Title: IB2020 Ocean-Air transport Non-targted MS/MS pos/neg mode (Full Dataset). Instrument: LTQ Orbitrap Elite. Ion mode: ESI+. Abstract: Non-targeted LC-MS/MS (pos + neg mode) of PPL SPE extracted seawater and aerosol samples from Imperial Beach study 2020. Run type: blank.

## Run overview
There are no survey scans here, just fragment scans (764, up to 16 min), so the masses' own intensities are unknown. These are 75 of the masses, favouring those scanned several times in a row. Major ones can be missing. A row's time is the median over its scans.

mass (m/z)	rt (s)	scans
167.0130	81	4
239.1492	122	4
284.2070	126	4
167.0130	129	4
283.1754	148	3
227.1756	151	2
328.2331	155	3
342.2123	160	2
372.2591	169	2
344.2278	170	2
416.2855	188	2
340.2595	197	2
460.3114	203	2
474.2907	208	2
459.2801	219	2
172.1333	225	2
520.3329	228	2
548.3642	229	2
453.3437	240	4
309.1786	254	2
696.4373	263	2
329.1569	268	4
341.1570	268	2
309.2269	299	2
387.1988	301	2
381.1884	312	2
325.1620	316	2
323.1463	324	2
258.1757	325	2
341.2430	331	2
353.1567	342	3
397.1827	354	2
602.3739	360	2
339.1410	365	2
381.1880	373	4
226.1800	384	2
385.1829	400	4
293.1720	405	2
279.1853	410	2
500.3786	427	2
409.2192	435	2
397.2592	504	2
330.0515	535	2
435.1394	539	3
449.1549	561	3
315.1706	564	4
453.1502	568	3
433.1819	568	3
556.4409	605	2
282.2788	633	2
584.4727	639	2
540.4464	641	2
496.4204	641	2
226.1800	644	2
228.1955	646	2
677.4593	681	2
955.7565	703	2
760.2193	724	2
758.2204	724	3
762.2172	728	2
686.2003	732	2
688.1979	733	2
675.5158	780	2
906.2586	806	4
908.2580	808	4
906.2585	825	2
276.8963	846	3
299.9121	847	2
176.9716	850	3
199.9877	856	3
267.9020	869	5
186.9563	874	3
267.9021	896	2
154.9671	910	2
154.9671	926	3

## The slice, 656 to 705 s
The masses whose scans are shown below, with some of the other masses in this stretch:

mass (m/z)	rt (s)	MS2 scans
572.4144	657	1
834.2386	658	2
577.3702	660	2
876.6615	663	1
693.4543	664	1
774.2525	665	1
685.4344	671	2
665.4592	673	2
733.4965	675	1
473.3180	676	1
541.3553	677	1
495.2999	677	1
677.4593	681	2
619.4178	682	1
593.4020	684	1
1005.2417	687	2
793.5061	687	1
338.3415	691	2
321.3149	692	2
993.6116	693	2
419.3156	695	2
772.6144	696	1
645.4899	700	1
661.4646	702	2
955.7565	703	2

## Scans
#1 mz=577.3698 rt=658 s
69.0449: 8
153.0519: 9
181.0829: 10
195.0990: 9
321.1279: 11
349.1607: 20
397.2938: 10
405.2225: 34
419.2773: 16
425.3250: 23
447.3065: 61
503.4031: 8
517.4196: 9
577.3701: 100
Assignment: Best ion formula, uncertain: C31H54NaO8+.

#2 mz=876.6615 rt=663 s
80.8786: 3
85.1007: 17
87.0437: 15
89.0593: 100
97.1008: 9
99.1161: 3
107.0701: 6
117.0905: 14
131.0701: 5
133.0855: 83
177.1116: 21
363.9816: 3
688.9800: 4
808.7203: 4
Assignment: Assigned product ions: 177.1116 C8H17O4+, 133.0855 C6H13O3+, 89.0593 C4H9O2+. [M+NH4]+ of C44H90O15; a weak lead is CCCCCCCCCCCCCCCCOCCOCCOCCOCCOCCOCCOCCOCCOCCOCCOCCOCCOCCOCCO or something close to it. Confidence 0.52. Likely class: Organooxygen compounds.
Candidates for C44H90O15 [M+NH4]+, with the chance of each:
- CCCCCCCCCCCCCCCCOCCOCCOCCOCCOCCOCCOCCOCCOCCOCCOCCOCCOCCOCCO, p=43%
- not listed, p=57%

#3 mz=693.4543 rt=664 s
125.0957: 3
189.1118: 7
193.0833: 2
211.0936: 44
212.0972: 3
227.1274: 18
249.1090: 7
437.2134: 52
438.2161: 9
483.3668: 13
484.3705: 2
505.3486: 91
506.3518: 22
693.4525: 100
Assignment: Fragment formulas: 505.3486 C28H50NaO6+, 483.3668 C28H51O6+, 437.2134 C21H34NaO8+, 249.1090 C12H18NaO4+, 227.1274 C12H19O4+, 211.0936 C9H16NaO4+. Best ion formula, uncertain: C37H66NaO10+.

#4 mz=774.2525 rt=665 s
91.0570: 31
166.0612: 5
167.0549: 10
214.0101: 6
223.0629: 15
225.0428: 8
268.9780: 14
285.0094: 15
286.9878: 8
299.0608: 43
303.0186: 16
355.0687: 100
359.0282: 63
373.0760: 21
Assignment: Reads as siloxane background ion. Confidence 0.95.

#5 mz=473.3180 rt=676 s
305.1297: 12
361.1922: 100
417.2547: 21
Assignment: Mass differences fit C4H8 to 417.2547. Best ion formula, uncertain: C29H46O3P+. Confidence 0.72. Likely class: Benzene and substituted derivatives.

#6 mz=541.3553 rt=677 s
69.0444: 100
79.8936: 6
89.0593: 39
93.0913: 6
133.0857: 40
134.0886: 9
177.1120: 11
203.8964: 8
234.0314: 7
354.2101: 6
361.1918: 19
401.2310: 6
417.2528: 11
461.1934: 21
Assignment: No confident formula. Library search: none.

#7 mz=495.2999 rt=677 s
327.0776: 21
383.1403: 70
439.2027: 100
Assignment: Best ion formula, uncertain: C29H45NaO3P+. Another ion of the same compound would help confirm this. Some main peaks are unassigned, so the spectrum may be mixed.

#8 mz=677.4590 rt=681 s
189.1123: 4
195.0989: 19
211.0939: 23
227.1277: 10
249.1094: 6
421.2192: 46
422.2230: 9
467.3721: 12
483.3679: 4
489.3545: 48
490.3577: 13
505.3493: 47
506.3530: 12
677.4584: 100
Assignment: Fragments: 467.3721 C28H51O5+, 421.2192 C21H34NaO7+, 249.1094 C12H18NaO4+, 227.1277 C12H19O4+, 211.0939 C9H16NaO4+, 195.0989 C9H16NaO3+. Best ion formula, uncertain: C37H66NaO9+.

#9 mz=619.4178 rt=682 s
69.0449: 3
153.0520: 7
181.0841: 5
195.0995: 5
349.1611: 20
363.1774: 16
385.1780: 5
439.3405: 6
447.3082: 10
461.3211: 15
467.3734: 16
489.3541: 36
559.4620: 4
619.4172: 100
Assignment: Assigned ions: 489.3541 C28H50NaO5+, 467.3734 C28H51O5+, 349.1611 C17H26NaO6+. Best ion formula, uncertain: C34H60NaO8+.

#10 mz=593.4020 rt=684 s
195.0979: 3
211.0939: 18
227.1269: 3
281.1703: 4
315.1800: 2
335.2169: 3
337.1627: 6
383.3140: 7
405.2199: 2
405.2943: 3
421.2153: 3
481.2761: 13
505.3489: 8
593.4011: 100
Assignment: Fragment formulas: 505.3489 C28H50NaO6+, 481.2761 C24H42NaO8+, 211.0939 C9H16NaO4+. Best ion formula, uncertain: C32H58NaO8+.

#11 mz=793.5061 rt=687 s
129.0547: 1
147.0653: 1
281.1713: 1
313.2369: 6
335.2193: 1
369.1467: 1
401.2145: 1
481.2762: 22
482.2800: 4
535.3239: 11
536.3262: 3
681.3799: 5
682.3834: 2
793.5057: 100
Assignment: Assigned ions: 481.2762 C24H42NaO8+, 313.2369 C18H33O4+. Best ion formula, uncertain: C42H74NaO12+. Confidence 0.58.
Candidates for C42H74O12 [M+Na]+, with the chance of each:
- CCCCC(CC)COC(=O)CCCCC(=O)OCC(C)COC(=O)CCCCC(=O)OCC(C)COC(=O)CCCCC(=O)OCC(CC)CCCC (in silico), p=11%
- not listed, p=89%

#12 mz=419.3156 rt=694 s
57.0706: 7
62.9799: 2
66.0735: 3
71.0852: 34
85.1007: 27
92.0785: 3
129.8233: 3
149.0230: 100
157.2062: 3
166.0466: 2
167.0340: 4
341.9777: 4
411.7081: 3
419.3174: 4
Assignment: [M+H]+ of C26H42O4; probably Diisononyl phthalate, CC(C)CCCCCCOC(=O)c1ccccc1C(=O)OCCCCCCC(C)C or a near isomer. Confidence 0.87. Likely class: Benzene and substituted derivatives. This scan alone may not settle the call.
Candidates for C26H42O4 [M+H]+, with the chance of each:
- Diisononyl phthalate, CC(C)CCCCCCOC(=O)c1ccccc1C(=O)OCCCCCCC(C)C, p=40%
- Dinonyl phthalate, CCCCCCCCCOC(=O)c1ccccc1C(=O)OCCCCCCCCC, p=7%
- 2-(16-methylheptadecoxycarbonyl)benzoic acid, CC(C)CCCCCCCCCCCCCCCOC(=O)c1ccccc1C(=O)O, p=5%
- Octyl decyl phthalate, CCCCCCCCCCOC(=O)c1ccccc1C(=O)OCCCCCCCC, p=4%
- 2-(15-methylheptadecoxycarbonyl)benzoic acid, CCC(C)CCCCCCCCCCCCCCOC(=O)c1ccccc1C(=O)O, p=4%
- not listed, p=40%

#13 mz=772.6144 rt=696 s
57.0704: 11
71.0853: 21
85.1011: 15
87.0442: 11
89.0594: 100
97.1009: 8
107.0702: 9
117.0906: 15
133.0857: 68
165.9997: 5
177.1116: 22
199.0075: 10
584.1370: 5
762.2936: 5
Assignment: Assigned ions: 133.0857 C6H13O3+, 89.0594 C4H9O2+. [M+NH4]+ of C40H82O12; a weak lead is CCCCCCCCCCCCCCCCCCOCCOCCOCCOCCOCCOCCOCCOCCOCCOCCOCCO or something close to it. Confidence 0.55. Likely class: Organooxygen compounds.

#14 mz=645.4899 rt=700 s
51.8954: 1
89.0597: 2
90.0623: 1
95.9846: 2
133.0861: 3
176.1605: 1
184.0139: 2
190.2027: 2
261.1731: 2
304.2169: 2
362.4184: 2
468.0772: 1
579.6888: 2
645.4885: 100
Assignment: The ion is C34H70NaO9+. Another ion of the same compound would help confirm this.

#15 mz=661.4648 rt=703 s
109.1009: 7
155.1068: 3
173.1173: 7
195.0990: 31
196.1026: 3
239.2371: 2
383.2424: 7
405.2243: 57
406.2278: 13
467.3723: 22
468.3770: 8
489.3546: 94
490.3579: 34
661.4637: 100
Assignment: Peaks explained: 467.3723 C28H51O5+, 405.2243 C21H34NaO6+, 195.0990 C9H16NaO3+. Best ion formula, uncertain: C37H66NaO8+.

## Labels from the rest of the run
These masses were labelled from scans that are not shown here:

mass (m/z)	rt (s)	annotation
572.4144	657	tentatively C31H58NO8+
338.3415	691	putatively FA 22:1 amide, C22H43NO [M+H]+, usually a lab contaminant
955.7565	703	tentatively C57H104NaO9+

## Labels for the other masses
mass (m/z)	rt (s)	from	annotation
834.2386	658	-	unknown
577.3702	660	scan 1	tentatively C31H54NaO8+
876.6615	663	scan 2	tentatively CCCCCCCCCCCCCCCCOCCOCCOCCOCCOCCOCCOCCOCCOCCOCCOCCOCCOCCOCCO or an isomer, C44H90O15 [M+NH4]+, usually a lab contaminant
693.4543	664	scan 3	tentatively C37H66NaO10+
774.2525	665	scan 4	probably a siloxane background ion
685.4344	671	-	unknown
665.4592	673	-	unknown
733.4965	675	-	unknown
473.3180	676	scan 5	tentatively C29H46O3P+
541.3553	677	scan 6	unknown
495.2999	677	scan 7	tentatively C29H45NaO3P+ (the spectrum may be mixed)
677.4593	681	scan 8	tentatively C37H66NaO9+
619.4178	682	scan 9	tentatively C34H60NaO8+
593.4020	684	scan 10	tentatively C32H58NaO8+
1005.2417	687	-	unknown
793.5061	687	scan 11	tentatively C42H74NaO12+
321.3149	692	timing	probably [M+H-NH3]+ of the molecule that gives 338.3415 (putatively FA 22:1 amide), usually a lab contaminant
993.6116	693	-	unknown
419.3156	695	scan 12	likely Diisononyl phthalate or an isomer, C26H42O4 [M+H]+, usually a lab contaminant
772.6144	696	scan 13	tentatively CCCCCCCCCCCCCCCCCCOCCOCCOCCOCCOCCOCCOCCOCCOCCOCCOCCO or an isomer, C40H82O12 [M+NH4]+, usually a lab contaminant
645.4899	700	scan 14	probably C34H70NaO9+
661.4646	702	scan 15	tentatively C37H66NaO8+

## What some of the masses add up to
- At 691 s, 2 masses probably come from one molecule, putatively FA 22:1 amide (C22H43NO), usually a lab contaminant: 338.3415 [M+H]+ and 321.3149 [M+H-NH3]+.